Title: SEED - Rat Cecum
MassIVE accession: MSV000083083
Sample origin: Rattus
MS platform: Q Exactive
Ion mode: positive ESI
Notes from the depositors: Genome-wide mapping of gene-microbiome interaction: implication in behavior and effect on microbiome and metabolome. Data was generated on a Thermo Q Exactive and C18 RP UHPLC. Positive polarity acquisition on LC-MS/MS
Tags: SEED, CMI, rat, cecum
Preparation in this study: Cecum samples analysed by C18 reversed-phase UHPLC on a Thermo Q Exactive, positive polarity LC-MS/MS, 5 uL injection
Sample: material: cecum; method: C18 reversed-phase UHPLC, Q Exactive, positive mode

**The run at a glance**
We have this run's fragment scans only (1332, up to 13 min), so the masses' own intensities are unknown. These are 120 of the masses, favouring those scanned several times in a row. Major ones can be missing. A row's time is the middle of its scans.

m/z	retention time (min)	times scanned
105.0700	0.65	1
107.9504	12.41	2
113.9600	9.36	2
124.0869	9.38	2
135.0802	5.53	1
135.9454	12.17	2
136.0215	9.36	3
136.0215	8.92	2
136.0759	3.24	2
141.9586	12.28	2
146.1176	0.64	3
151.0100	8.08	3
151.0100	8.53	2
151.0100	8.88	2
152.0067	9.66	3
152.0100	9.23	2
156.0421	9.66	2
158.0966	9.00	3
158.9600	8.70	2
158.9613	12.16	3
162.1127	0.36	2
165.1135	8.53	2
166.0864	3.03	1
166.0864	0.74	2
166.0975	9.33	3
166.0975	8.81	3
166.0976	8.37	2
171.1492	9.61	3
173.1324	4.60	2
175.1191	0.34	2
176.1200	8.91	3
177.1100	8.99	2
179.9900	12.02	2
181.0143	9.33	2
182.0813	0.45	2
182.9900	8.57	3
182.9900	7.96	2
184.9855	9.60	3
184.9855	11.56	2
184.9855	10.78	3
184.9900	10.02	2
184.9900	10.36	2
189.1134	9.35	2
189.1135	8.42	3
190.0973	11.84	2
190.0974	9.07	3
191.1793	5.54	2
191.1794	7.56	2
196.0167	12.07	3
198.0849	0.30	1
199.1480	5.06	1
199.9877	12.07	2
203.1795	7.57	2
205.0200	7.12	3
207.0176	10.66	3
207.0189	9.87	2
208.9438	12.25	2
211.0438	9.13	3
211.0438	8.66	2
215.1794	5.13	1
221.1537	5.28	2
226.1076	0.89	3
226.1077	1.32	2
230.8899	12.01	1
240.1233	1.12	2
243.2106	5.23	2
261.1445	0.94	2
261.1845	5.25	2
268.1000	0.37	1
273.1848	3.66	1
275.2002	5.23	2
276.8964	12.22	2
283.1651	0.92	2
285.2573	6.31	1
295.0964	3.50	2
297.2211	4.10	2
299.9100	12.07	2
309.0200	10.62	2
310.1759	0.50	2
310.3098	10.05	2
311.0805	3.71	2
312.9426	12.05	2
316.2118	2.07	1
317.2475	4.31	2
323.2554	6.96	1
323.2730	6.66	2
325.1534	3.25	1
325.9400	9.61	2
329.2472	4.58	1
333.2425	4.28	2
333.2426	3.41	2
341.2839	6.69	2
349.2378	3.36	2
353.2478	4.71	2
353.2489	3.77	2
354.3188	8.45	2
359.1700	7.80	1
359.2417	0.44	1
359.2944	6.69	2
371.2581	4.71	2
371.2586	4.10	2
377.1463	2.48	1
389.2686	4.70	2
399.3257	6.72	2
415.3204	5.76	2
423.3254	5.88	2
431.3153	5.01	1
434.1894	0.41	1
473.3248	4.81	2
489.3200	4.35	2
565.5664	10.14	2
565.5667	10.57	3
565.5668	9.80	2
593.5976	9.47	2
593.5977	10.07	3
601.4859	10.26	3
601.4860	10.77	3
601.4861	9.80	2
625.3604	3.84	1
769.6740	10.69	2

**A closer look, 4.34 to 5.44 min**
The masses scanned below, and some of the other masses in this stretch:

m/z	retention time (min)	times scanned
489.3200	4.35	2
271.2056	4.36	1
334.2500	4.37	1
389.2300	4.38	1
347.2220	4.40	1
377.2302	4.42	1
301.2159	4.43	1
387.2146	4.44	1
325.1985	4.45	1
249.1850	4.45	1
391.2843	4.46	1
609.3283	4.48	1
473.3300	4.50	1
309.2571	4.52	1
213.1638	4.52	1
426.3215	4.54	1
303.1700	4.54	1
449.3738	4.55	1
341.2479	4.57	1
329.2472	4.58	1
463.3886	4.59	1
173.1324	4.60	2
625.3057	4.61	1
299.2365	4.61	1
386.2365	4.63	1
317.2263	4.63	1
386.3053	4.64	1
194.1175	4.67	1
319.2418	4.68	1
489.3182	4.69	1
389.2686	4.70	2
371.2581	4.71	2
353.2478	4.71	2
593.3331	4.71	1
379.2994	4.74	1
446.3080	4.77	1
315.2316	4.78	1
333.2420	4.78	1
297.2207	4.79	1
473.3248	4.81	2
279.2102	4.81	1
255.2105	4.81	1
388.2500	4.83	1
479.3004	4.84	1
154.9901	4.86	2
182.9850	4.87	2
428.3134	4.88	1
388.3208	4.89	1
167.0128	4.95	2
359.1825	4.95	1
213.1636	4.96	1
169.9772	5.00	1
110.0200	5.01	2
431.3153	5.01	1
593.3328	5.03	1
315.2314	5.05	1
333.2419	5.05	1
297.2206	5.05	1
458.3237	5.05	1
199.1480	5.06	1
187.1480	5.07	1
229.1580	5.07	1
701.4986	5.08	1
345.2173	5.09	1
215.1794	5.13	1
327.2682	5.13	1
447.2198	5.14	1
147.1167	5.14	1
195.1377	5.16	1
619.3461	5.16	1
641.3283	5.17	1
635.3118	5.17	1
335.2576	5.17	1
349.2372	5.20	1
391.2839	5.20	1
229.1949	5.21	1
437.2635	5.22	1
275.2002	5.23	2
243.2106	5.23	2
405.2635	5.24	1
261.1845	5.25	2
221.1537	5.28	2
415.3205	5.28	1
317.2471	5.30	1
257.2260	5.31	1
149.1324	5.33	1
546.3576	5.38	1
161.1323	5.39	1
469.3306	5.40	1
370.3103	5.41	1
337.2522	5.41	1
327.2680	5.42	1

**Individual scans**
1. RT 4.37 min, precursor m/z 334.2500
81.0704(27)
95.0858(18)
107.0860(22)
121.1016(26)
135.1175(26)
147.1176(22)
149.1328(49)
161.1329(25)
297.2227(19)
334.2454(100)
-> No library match. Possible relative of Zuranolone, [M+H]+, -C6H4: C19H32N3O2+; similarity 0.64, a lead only. Formula candidates: C17H37NO3P+, score 0.15. By mass alone: 161.1329 C12H17+, 149.1328 C11H17+, 135.1175 C10H15+, 121.1016 C9H13+, 107.0860 C8H11+, 95.0858 C7H11+, 81.0704 C6H9+.

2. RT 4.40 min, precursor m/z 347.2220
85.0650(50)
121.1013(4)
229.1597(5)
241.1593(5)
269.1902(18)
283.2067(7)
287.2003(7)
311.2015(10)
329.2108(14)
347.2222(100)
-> C21H31O4+; most likely C21H30O4 as [M+H]+. No structure assigned. Confidence 0.95. Class: Steroids and steroid derivatives.
Candidates for C21H30O4 [M+H]+, with the chance of each:
  CC(=O)C1CCC2C3=CC(=O)C4CC(O)CCC4(C)C3C(O)CC12C, p=0.11
  CC(=O)C1CCC2C3=CC(=O)C4CC(O)C(O)CC4(C)C3CCC12C, p=0.06
  CC(=O)C1CCC2C3C(=O)C=C4CC(O)CCC4(C)C3C(O)CC12C, p=0.05
  CC(=O)C1CCC2C3CC(O)C4=CC(=O)CC(O)C4(C)C3CCC12C, p=0.04
  none of these, p=0.74
Peak assignments:
  m/z 85.0650 C5H9O+
  m/z 121.1013 C9H13+
  m/z 229.1597 C16H21O+
  m/z 241.1593 C17H21O+
  m/z 269.1902 C19H25O+ loss of C2H6O3
  m/z 283.2067 C20H27O+ loss of CH2O2 + H2O
  m/z 287.2003 C19H27O2+ loss of C2H4O2
  m/z 311.2015 C21H27O2+ loss of 2 H2O
  m/z 329.2108 C21H29O3+ loss of H2O
  m/z 347.2222 precursor

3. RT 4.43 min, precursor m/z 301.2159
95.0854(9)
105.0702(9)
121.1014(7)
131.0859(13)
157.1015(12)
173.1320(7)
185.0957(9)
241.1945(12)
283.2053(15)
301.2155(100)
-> Composition C20H29O2+; not identified further. Confidence 1.00.
Peak assignments:
  m/z 95.0854 C7H11+
  m/z 105.0702 C8H9+
  m/z 121.1014 C9H13+
  m/z 131.0859 C10H11+
  m/z 157.1015 C12H13+
  m/z 173.1320 C13H17+
  m/z 185.0957 C13H13O+
  m/z 241.1945 C18H25+ loss of C2H4O2
  m/z 283.2053 C20H27O+ loss of H2O
  m/z 301.2155 precursor

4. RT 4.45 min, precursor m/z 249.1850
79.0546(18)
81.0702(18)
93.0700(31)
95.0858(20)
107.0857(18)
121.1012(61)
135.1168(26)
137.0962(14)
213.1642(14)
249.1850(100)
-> Composition C16H25O2+; not identified further. Confidence 1.00.
Peak assignments:
  m/z 79.0546 C6H7+
  m/z 81.0702 C6H9+
  m/z 93.0700 C7H9+
  m/z 95.0858 C7H11+
  m/z 107.0857 C8H11+
  m/z 121.1012 C9H13+
  m/z 135.1168 C10H15+
  m/z 137.0962 C9H13O+
  m/z 213.1642 C16H21+ loss of 2 H2O
  m/z 249.1850 precursor

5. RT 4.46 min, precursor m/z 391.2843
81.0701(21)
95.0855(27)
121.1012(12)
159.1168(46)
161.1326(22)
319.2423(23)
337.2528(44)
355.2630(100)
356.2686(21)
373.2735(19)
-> Composition C24H39O4+; not identified further. Confidence 1.00. Class: Steroids and steroid derivatives.
Peak assignments:
  m/z 81.0701 C6H9+
  m/z 95.0855 C7H11+
  m/z 121.1012 C9H13+
  m/z 159.1168 C12H15+
  m/z 161.1326 C12H17+
  m/z 319.2423 C24H31+
  m/z 337.2528 C24H33O+ loss of 3 H2O
  m/z 355.2630 C24H35O2+ loss of 2 H2O
  m/z 373.2735 C24H37O3+ loss of H2O

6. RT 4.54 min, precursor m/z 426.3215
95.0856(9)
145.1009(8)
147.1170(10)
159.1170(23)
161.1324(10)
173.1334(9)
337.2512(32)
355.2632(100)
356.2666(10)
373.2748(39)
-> [M+NH4]+ of C24H40O5: cholic acid, CC(CCC(=O)O)C1CCC2C3C(O)CC4CC(O)CCC4(C)C3CC(O)C12C, or an isomer much like it. Confidence 0.96. Class: Steroids and steroid derivatives.
Candidates for C24H40O5 [M+NH4]+, with the chance of each:
  cholic acid, CC(CCC(=O)O)C1CCC2C3C(O)CC4CC(O)CCC4(C)C3CC(O)C12C, p=0.44
  Muricholic acid, CC(CCC(=O)O)C1CCC2C3C(O)C(O)C4CC(O)CCC4(C)C3CCC12C, p=0.10
  CC(CCC(=O)O)C1C(O)CC2C3C(O)CC4CCCCC4(C)C3CC(O)C21C, p=0.07
  CC(CCC(=O)O)C1CC(O)C2C3CCC4CC(O)CCC4(C)C3C(O)CC12C, p=0.05
  1,3,12-Trihydroxycholan-24-oic acid, CC(CCC(=O)O)C1CCC2C3CCC4CC(O)CC(O)C4(C)C3CC(O)C12C, p=0.04
  none of these, p=0.30
Peak assignments:
  m/z 95.0856 C7H11+
  m/z 145.1009 C11H13+
  m/z 147.1170 C11H15+
  m/z 159.1170 C12H15+
  m/z 161.1324 C12H17+
  m/z 173.1334 C13H17+
  m/z 355.2632 C24H35O2+
  m/z 373.2748 C24H37O3+ loss of 2 H2O + NH3

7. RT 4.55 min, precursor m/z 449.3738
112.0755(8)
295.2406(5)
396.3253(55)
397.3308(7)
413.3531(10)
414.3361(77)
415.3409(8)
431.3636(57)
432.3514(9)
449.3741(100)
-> C27H49N2O3+; most likely C27H48N2O3 as [M+H]+. No structure assigned. Confidence 0.90. Class: Steroids and steroid derivatives.
Candidates for C27H48N2O3 [M+H]+, with the chance of each:
  CC(CCC(=O)NCCCN)C1CCC2C3CCC4CC(O)CCC4(C)C3CC(O)C12C (in silico), p=0.10
  CC(CCC(=O)NCCCN)C1CCC2C3C(O)CC4CCCCC4(C)C3CC(O)C12C (in silico), p=0.09
  none of these, p=0.81
Peak assignments:
  m/z 112.0755 C6H10NO+
  m/z 396.3253 C27H42NO+ loss of 2 H2O + NH3
  m/z 413.3531 C27H45N2O+ loss of 2 H2O
  m/z 414.3361 C27H44NO2+ loss of H2O + NH3
  m/z 431.3636 C27H47N2O2+ loss of H2O
  m/z 449.3741 precursor

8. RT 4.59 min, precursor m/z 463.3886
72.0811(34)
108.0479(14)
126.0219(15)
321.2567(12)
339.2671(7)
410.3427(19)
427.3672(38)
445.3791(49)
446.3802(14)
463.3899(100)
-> C28H51N2O3+; most likely C28H50N2O3 as [M+H]+. No structure assigned. Confidence 0.95. Class: Steroids and steroid derivatives.
Peak assignments:
  m/z 72.0811 C4H10N+
  m/z 410.3427 C28H44NO+ loss of 2 H2O + NH3
  m/z 427.3672 C28H47N2O+ loss of 2 H2O
  m/z 445.3791 C28H49N2O2+ loss of H2O
  m/z 463.3899 precursor

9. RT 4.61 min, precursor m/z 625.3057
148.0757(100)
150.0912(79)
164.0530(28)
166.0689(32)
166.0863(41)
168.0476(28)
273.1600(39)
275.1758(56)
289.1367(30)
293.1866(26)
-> C33H45N4O6S+; most likely C33H44N4O6S as [M+H]+. No structure assigned. Confidence 0.75. Class: Tetrapyrroles and derivatives.
Peak assignments:
  m/z 148.0757 C9H10NO+
  m/z 150.0912 C9H12NO+
  m/z 164.0530 C9H10NS+
  m/z 166.0689 C9H12NS+
  m/z 166.0863 C9H12NO2+
  m/z 168.0476 C8H10NOS+
  m/z 273.1600 C16H21N2O2+
  m/z 275.1758 C16H23N2O2+
  m/z 289.1367 C16H21N2OS+
  m/z 293.1866 C16H25N2O3+

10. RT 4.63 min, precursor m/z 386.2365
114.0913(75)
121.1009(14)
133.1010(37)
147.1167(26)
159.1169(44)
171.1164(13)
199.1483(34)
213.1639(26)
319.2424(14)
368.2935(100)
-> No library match. Formula: undetermined. By mass alone: 171.1164 C13H15+, 159.1169 C12H15+, 147.1167 C11H15+, 133.1010 C10H13+, 121.1009 C9H13+, 114.0913 C6H12NO+.

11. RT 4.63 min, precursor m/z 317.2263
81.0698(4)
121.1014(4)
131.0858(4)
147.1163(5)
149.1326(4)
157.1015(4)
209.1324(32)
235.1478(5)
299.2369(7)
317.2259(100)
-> Ion formula probably C24H29+. May be an in-source fragment. Confidence 0.52.
Peak assignments:
  m/z 81.0698 C6H9+
  m/z 121.1014 C9H13+
  m/z 131.0858 C10H11+
  m/z 147.1163 C11H15+
  m/z 149.1326 C11H17+
  m/z 157.1015 C12H13+
  m/z 209.1324 C16H17+
  m/z 235.1478 C18H19+ loss of C6H10
  m/z 317.2259 precursor

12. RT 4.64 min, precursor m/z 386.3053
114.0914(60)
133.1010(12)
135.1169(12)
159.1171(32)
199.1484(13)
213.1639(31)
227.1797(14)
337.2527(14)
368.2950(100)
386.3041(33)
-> C25H40NO2+; most likely C25H43NO4 as [M+H-2H2O]+. No structure assigned. Confidence 0.75. Class: Steroids and steroid derivatives.
Candidates, with the chance of each:
  CNC(=O)CCC(C)C1CCC2C3C(O)CC4CC(O)CCC4(C)C3CC(O)C12C as [M+H-2H2O]+, p=0.20
  CNC(=O)CCC(C)C1CCC2C3C(O)CC4CC(=O)CCC4(C)C3CCC12C as [M+H-H2O]+, p=0.05
  none of these, p=0.75
Peak assignments:
  m/z 114.0914 C6H12NO+
  m/z 133.1010 C10H13+
  m/z 135.1169 C10H15+
  m/z 159.1171 C12H15+
  m/z 199.1484 C15H19+
  m/z 213.1639 C16H21+
  m/z 227.1797 C17H23+
  m/z 337.2527 C24H33O+
  m/z 368.2950 C25H38NO+ loss of H2O
  m/z 386.3041 precursor

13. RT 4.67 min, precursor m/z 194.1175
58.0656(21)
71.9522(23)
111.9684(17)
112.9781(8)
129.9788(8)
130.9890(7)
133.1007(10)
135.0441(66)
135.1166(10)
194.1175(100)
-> C11H16NO2+; most likely C11H16NO2 as [M]+. No structure assigned. Confidence 0.79.
Candidates for C11H16NO2 [M]+, with the chance of each:
  (4-carboxyphenyl)methyl-trimethylazanium, C[N+](C)(C)Cc1ccc(C(=O)O)cc1, p=0.48
  (3-carboxyphenyl)methyl-trimethylazanium, C[N+](C)(C)Cc1cccc(C(=O)O)c1, p=0.03
  none of these, p=0.49
Peak assignments:
  m/z 58.0656 C3H8N+
  m/z 133.1007 C10H13+ loss of CH3NO2
  m/z 135.0441 C8H7O2+ loss of C3H9N
  m/z 135.1166 C10H15+ loss of CHNO2
  m/z 194.1175 precursor

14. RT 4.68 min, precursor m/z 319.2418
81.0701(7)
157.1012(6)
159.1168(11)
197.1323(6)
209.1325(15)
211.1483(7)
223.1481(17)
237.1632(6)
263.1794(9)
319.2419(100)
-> Ion formula probably C24H31+. Confidence 0.77.
Peak assignments:
  m/z 81.0701 C6H9+
  m/z 157.1012 C12H13+
  m/z 159.1168 C12H15+
  m/z 197.1323 C15H17+
  m/z 209.1325 C16H17+
  m/z 211.1483 C16H19+
  m/z 223.1481 C17H19+ loss of C7H12
  m/z 237.1632 C18H21+ loss of C6H10
  m/z 263.1794 C20H23+ loss of C4H8
  m/z 319.2419 precursor

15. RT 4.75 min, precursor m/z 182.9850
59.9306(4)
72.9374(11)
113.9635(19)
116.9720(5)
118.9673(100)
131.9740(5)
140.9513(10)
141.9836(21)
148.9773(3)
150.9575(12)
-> Reads as inorganic or metal-containing ion. Confidence 0.80.

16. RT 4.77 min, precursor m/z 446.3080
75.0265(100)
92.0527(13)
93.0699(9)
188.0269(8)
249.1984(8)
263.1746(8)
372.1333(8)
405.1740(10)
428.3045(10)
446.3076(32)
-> Tentatively CSCCNC(=O)CCC(C)C1CCC2C3C(O)CC4CC(O)CCC4(C)C3CC(O)C12C (C27H47NO4S, [M+H-2H2O]+). This scan alone may not settle the call. Confidence 0.61.
Candidates for C27H47NO4S [M+H-2H2O]+, with the chance of each:
  CSCCNC(=O)CCC(C)C1CCC2C3C(O)CC4CC(O)CCC4(C)C3CC(O)C12C, p=0.61
  none of these, p=0.39
Peak assignments:
  m/z 75.0265 C3H7S+
  m/z 92.0527 C3H10NS+
  m/z 93.0699 C7H9+
  m/z 446.3076 precursor

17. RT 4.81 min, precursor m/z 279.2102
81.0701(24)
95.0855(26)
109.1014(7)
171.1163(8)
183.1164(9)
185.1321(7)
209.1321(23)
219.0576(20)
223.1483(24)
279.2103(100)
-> Ion formula probably C21H27+. This ion alone may not settle the call. Confidence 0.86.
Peak assignments:
  m/z 81.0701 C6H9+
  m/z 95.0855 C7H11+
  m/z 109.1014 C8H13+
  m/z 171.1163 C13H15+
  m/z 183.1164 C14H15+ loss of C7H12
  m/z 185.1321 C14H17+ loss of C7H10
  m/z 209.1321 C16H17+ loss of C5H10
  m/z 223.1483 C17H19+ loss of C4H8
  m/z 279.2103 precursor

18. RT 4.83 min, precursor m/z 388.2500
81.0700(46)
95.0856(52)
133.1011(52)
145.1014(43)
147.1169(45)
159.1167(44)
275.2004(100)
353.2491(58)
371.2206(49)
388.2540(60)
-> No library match. Formula: undetermined. By mass alone: 159.1167 C12H15+, 147.1169 C11H15+, 145.1014 C11H13+, 133.1011 C10H13+, 95.0856 C7H11+, 81.0700 C6H9+.

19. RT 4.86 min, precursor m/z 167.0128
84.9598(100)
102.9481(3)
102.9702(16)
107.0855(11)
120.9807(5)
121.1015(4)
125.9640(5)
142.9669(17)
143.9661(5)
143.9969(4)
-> Reads as inorganic or metal-containing ion. Confidence 0.80.

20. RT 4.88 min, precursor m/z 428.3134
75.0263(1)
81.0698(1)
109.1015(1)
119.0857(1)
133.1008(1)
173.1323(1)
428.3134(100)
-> C25H43NNaO3+; most likely C25H43NO3 as [M+Na]+. No structure assigned. Confidence 0.70.
Candidates for C25H43NO3 [M+Na]+, with the chance of each:
  Minaxolone, CCOC1CC2(C)C(CCC3C4CCC(C(C)=O)C4(C)CC(N(C)C)C32)CC1O, p=0.29
  CC(CCC(=O)NO)C1CCC2C1(C)CCC1C3(C)CCC(O)CC3CCC12C, p=0.04
  none of these, p=0.67
Peak assignments:
  m/z 81.0698 C6H9+
  m/z 109.1015 C8H13+
  m/z 119.0857 C9H11+
  m/z 133.1008 C10H13+
  m/z 173.1323 C13H17+
  m/z 428.3134 precursor

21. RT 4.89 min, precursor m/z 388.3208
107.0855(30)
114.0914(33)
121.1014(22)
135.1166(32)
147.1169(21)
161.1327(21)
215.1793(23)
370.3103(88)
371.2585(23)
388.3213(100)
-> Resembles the [M+H-H2O]+ spectrum of a known compound (COC(=O)CCC(C)C1CCC2C3C(O)CC4CC(O)CCC4(C)C3CCC12C, m/z 389.3050); the precursor differs by +HN -O. Ion formula C25H42NO2+. The scaffold is a hypothesis.
Peak assignments:
  m/z 107.0855 C8H11+
  m/z 114.0914 C6H12NO+
  m/z 121.1014 C9H13+
  m/z 135.1166 C10H15+
  m/z 147.1169 C11H15+
  m/z 161.1327 C12H17+
  m/z 215.1793 C16H23+
  m/z 370.3103 C25H40NO+ loss of H2O
  m/z 388.3213 precursor

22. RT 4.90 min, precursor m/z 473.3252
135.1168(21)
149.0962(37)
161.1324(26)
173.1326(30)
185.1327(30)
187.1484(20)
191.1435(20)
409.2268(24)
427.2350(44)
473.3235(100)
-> C29H45O5+; most likely C29H44O5 as [M+H]+. No structure assigned. This scan alone may not settle the call. Confidence 0.82.
Peak assignments:
  m/z 135.1168 C10H15+
  m/z 149.0962 C10H13O+
  m/z 161.1324 C12H17+
  m/z 173.1326 C13H17+
  m/z 185.1327 C14H17+
  m/z 187.1484 C14H19+
  m/z 191.1435 C13H19O+
  m/z 473.3235 precursor

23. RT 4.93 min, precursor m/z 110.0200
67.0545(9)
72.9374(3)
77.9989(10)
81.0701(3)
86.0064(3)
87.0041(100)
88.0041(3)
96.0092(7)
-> Reads as inorganic or metal-containing ion. This scan alone may not settle the call. Confidence 0.90.

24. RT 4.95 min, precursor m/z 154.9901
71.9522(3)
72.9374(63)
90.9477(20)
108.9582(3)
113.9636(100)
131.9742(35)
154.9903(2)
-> Reads as inorganic or metal-containing ion. Confidence 0.80.

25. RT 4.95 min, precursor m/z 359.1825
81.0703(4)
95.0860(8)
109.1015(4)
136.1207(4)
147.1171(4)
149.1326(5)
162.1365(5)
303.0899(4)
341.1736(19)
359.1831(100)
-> Ion formula probably C19H28NaO5+. Confidence 0.76.
Peak assignments:
  m/z 81.0703 C6H9+
  m/z 95.0860 C7H11+
  m/z 109.1015 C8H13+
  m/z 147.1171 C11H15+
  m/z 149.1326 C11H17+
  m/z 341.1736 C19H26NaO4+ loss of H2O
  m/z 359.1831 precursor

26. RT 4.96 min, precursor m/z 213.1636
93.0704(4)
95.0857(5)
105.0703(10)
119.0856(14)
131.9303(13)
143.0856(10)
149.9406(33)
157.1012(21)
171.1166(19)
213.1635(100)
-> Ion formula probably C16H21+. Confidence 0.64.
Peak assignments:
  m/z 93.0704 C7H9+
  m/z 95.0857 C7H11+
  m/z 105.0703 C8H9+
  m/z 119.0856 C9H11+ loss of C7H10
  m/z 143.0856 C11H11+ loss of C5H10
  m/z 157.1012 C12H13+ loss of C4H8
  m/z 171.1166 C13H15+ loss of C3H6
  m/z 213.1635 precursor

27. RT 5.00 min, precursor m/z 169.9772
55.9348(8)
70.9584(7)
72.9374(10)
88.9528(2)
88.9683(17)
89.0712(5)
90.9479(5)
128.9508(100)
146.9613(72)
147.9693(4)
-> Reads as inorganic or metal-containing ion. Confidence 0.80.

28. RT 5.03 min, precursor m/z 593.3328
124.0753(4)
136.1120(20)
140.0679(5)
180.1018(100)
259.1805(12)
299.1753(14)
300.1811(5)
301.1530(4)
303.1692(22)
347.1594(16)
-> Tentatively Urobilinogen, CCC1=C(C)C(Cc2[nH]c(Cc3[nH]c(CC4NC(=O)C(C)=C4CC)c(C)c3CCC(=O)O)c(CCC(=O)O)c2C)NC1=O (C33H44N4O6, [M+H]+). Confidence 0.60. Class: Tetrapyrroles and derivatives.
Candidates for C33H44N4O6 [M+H]+, with the chance of each:
  Urobilinogen, CCC1=C(C)C(Cc2[nH]c(Cc3[nH]c(CC4NC(=O)C(C)=C4CC)c(C)c3CCC(=O)O)c(CCC(=O)O)c2C)NC1=O, p=0.60
  CCC1=C(C)C(Cc2[nH]c(Cc3[nH]c(CC4NC(=O)C(CC)=C4C)c(C)c3CCC(=O)O)c(CCC(=O)O)c2C)NC1=O, p=0.08
  none of these, p=0.32
Peak assignments:
  m/z 136.1120 C9H14N+
  m/z 180.1018 C10H14NO2+
  m/z 259.1805 C16H23N2O+
  m/z 299.1753 C18H23N2O2+
  m/z 347.1594 C18H23N2O5+

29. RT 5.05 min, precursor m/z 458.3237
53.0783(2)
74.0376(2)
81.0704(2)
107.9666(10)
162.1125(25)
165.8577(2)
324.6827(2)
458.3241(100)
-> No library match. Formula: undetermined. By mass alone: 162.1125 C7H16NO3+, 81.0704 C6H9+.

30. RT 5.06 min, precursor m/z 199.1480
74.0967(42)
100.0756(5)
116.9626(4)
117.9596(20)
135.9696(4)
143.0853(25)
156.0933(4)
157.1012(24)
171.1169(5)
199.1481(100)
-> Ion formula probably C15H19+.

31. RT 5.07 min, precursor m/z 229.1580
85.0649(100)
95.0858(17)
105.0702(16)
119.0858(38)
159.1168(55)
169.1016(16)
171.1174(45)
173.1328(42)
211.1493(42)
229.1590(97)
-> Ion formula probably C16H21O+. Confidence 0.79.
Peak assignments:
  m/z 85.0649 C5H9O+
  m/z 95.0858 C7H11+
  m/z 105.0702 C8H9+
  m/z 119.0858 C9H11+
  m/z 159.1168 C12H15+ loss of C4H6O
  m/z 169.1016 C13H13+ loss of C3H8O
  m/z 171.1174 C13H15+ loss of C3H6O
  m/z 173.1328 C13H17+ loss of C3H4O
  m/z 229.1590 precursor

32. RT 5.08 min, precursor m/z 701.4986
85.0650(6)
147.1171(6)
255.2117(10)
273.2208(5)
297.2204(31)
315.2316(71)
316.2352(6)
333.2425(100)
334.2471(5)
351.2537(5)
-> Ion formula probably C42H69O8+. Confidence 0.78. Class: Steroids and steroid derivatives.
Peak assignments:
  m/z 85.0650 C5H9O+
  m/z 147.1171 C11H15+
  m/z 255.2117 C19H27+
  m/z 273.2208 C19H29O+
  m/z 297.2204 C21H29O+
  m/z 315.2316 C21H31O2+
  m/z 333.2425 C21H33O3+
  m/z 351.2537 C21H35O4+

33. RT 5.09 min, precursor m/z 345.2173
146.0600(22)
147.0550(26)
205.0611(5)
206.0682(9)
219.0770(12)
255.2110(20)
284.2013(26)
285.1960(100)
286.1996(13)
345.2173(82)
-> C20H29N2O3+; most likely C20H28N2O3 as [M+H]+. No structure assigned. Confidence 0.84.
Peak assignments:
  m/z 146.0600 C9H8NO+
  m/z 147.0550 C8H7N2O+
  m/z 205.0611 C10H9N2O3+
  m/z 219.0770 C11H11N2O3+
  m/z 255.2110 C19H27+ loss of CH2N2O3
  m/z 284.2013 C19H26NO+ loss of CH3NO2
  m/z 285.1960 C18H25N2O+ loss of C2H4O2
  m/z 345.2173 precursor

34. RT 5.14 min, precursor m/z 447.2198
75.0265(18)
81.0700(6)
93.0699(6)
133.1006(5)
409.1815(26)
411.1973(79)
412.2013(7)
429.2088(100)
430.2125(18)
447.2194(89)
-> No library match. Formula: undetermined. Mass differences fit H2O to 429.2088. By mass alone: 93.0699 C7H9+, 81.0700 C6H9+.

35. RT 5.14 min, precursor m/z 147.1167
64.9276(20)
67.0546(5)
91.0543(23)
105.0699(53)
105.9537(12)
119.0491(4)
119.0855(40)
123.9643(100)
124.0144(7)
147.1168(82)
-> Ion formula probably C11H15+.

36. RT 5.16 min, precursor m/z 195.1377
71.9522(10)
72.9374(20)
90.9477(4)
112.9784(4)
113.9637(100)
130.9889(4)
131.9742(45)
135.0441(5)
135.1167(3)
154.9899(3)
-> C12H19O2+; most likely C12H18O2 as [M+H]+. No structure assigned. Much of the strong signal is not assigned to this ion.

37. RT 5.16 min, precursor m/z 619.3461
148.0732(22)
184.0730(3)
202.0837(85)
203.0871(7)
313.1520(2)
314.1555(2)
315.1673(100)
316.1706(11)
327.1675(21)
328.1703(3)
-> Likely Stercobilinogen, CCC1C(=O)NC(Cc2[nH]c(Cc3[nH]c(CC4NC(=O)C(C)C4CC)c(C)c3CCC(=O)O)c(CCC(=O)O)c2C)C1C (C33H48N4O6, [M+Na]+). Confidence 0.77.
Candidates for C33H48N4O6 [M+Na]+, with the chance of each:
  Stercobilinogen, CCC1C(=O)NC(Cc2[nH]c(Cc3[nH]c(CC4NC(=O)C(C)C4CC)c(C)c3CCC(=O)O)c(CCC(=O)O)c2C)C1C, p=0.77
  none of these, p=0.23
Peak assignments:
  m/z 148.0732 C7H11NNaO+
  m/z 202.0837 C10H13NNaO2+

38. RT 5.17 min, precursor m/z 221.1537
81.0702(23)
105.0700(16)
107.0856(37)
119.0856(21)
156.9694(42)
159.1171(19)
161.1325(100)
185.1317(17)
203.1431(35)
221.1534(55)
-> C14H21O2+; most likely C14H20O2 as [M+H]+. No structure assigned. Confidence 0.89.
Candidates for C14H20O2 [M+H]+, with the chance of each:
  C=C1CCCC2(C)CC3OC(=O)CC3CC12, p=0.10
  none of these, p=0.90
Peak assignments:
  m/z 81.0702 C6H9+
  m/z 105.0700 C8H9+
  m/z 107.0856 C8H11+
  m/z 119.0856 C9H11+
  m/z 159.1171 C12H15+ loss of C2H6O2
  m/z 161.1325 C12H17+ loss of C2H4O2
  m/z 185.1317 C14H17+ loss of 2 H2O
  m/z 203.1431 C14H19O+ loss of H2O
  m/z 221.1534 precursor

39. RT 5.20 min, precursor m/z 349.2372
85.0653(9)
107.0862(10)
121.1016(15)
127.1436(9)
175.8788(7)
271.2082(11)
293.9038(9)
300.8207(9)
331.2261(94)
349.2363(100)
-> C21H33O4+; most likely C21H32O4 as [M+H]+. No structure assigned. Confidence 0.86.
Peak assignments:
  m/z 85.0653 C5H9O+
  m/z 107.0862 C8H11+
  m/z 121.1016 C9H13+
  m/z 331.2261 C21H31O3+ loss of H2O
  m/z 349.2363 precursor

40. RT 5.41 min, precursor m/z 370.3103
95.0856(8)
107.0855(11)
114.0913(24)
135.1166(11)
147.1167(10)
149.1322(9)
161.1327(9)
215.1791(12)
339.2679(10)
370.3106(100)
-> C25H40NO+; most likely C25H43NO3 as [M+H-2H2O]+. No structure assigned. Confidence 0.83.
Candidates, with the chance of each:
  CNC(=O)CCC(C)C1CCC2C3CCC4CC(O)CCC4(C)C3CC(O)C12C as [M+H-2H2O]+ (in silico), p=0.16
  CNC(=O)CCC(C)C1CCC2C3CC=C4CC(O)CCC4(C)C3CCC12C as [M+H-H2O]+, p=0.06
  CNC(=O)CCC(C)C1CCC2C3C(O)CC4CCCCC4(C)C3CC(O)C12C as [M+H-2H2O]+, p=0.04
  none of these, p=0.74
Peak assignments:
  m/z 95.0856 C7H11+
  m/z 107.0855 C8H11+
  m/z 114.0913 C6H12NO+
  m/z 135.1166 C10H15+
  m/z 147.1167 C11H15+
  m/z 149.1322 C11H17+
  m/z 161.1327 C12H17+
  m/z 215.1791 C16H23+
  m/z 339.2679 C24H35O+ loss of CH5N
  m/z 370.3106 precursor

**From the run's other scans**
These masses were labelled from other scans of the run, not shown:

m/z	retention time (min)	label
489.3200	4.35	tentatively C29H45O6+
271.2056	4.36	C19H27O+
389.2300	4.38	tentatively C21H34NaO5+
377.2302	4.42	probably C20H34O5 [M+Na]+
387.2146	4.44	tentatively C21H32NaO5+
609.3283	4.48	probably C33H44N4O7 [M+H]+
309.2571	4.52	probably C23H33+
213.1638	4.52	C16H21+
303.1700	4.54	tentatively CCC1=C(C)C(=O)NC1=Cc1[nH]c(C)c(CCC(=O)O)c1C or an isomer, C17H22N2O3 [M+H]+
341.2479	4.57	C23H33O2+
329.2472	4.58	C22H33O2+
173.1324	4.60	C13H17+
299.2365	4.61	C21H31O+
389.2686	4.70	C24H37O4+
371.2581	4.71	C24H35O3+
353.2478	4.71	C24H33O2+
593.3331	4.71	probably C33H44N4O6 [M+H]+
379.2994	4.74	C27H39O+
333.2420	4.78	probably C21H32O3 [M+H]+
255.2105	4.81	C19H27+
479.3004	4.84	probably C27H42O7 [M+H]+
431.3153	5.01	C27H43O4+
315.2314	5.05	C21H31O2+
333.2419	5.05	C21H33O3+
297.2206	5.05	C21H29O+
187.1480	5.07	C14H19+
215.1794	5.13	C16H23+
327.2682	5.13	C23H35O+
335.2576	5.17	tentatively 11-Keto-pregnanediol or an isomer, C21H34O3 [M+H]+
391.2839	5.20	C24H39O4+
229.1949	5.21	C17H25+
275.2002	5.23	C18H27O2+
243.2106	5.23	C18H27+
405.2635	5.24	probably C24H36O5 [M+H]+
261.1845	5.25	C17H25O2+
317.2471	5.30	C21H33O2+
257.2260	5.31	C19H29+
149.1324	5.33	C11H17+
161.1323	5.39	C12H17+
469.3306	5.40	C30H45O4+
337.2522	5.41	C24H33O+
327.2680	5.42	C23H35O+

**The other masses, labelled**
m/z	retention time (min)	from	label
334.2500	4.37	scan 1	unknown
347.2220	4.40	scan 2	probably C21H30O4 [M+H]+
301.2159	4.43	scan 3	C20H29O2+
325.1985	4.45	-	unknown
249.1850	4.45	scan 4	C16H25O2+
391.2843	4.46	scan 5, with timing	probably [M+H-H2O]+ of the molecule that gives 426.3215 (cholic acid or an isomer)
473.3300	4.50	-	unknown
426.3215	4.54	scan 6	cholic acid or an isomer, C24H40O5 [M+NH4]+
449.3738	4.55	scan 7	probably C27H48N2O3 [M+H]+
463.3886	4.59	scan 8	probably C28H50N2O3 [M+H]+
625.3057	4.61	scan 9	probably C33H44N4O6S [M+H]+
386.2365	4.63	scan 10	unknown
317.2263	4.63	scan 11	tentatively C24H29+
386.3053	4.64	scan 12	probably C25H43NO4 [M+H-2H2O]+
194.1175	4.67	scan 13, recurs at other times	probably C11H16NO2 [M]+ (perhaps background, or a peak's tail)
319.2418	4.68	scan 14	tentatively C24H31+
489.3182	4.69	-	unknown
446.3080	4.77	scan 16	tentatively CSCCNC(=O)CCC(C)C1CCC2C3C(O)CC4CC(O)CCC4(C)C3CC(O)C12C, C27H47NO4S [M+H-2H2O]+
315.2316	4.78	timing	probably [M+H-H2O]+ of the molecule that gives 333.2420 (C21H32O3)
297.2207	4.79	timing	probably [M+H-2H2O]+ of the molecule that gives 333.2420 (C21H32O3)
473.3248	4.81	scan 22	probably C29H44O5 [M+H]+
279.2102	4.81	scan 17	tentatively C21H27+
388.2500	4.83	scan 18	unknown
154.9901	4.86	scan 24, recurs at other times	probably an inorganic or metal-containing ion (perhaps background, or a peak's tail)
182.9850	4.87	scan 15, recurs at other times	probably an inorganic or metal-containing ion (perhaps background, or a peak's tail)
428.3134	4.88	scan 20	probably C25H43NO3 [M+Na]+
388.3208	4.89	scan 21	C25H42NO2+
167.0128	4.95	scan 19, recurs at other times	probably an inorganic or metal-containing ion (perhaps background, or a peak's tail)
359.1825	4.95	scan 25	tentatively C19H28NaO5+
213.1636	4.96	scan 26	tentatively C16H21+
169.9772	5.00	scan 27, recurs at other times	probably an inorganic or metal-containing ion (perhaps background, or a peak's tail)
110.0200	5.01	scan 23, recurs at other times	probably an inorganic or metal-containing ion (perhaps background, or a peak's tail)
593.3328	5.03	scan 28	tentatively Urobilinogen, C33H44N4O6 [M+H]+
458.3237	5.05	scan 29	unknown
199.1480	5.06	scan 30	tentatively C15H19+
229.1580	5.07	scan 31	tentatively C16H21O+
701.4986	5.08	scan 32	tentatively C42H69O8+
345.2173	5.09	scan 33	probably C20H28N2O3 [M+H]+
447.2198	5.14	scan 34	unknown
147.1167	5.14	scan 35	tentatively C11H15+
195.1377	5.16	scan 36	probably C12H18O2 [M+H]+ (the spectrum may be mixed)
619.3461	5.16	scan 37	likely Stercobilinogen, C33H48N4O6 [M+Na]+
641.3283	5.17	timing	probably [M+2Na-H]+ of the molecule that gives 619.3461 (likely Stercobilinogen)
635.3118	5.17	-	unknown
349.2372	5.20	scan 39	probably C21H32O4 [M+H]+
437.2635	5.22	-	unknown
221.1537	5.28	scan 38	probably C14H20O2 [M+H]+
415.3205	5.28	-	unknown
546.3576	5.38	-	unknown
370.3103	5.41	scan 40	probably C25H43NO3 [M+H-2H2O]+

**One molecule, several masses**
- At 4.54 min, 2 masses probably come from one molecule, cholic acid or an isomer (C24H40O5): 426.3215 [M+NH4]+ and 391.2843 [M+H-H2O]+.
- At 4.78 min, 3 masses probably come from one molecule, C21H32O3: 333.2420 [M+H]+, 315.2316 [M+H-H2O]+ and 297.2207 [M+H-2H2O]+.
- At 5.16 min, 2 masses probably come from one molecule, likely Stercobilinogen (C33H48N4O6): 619.3461 [M+Na]+ and 641.3283 [M+2Na-H]+.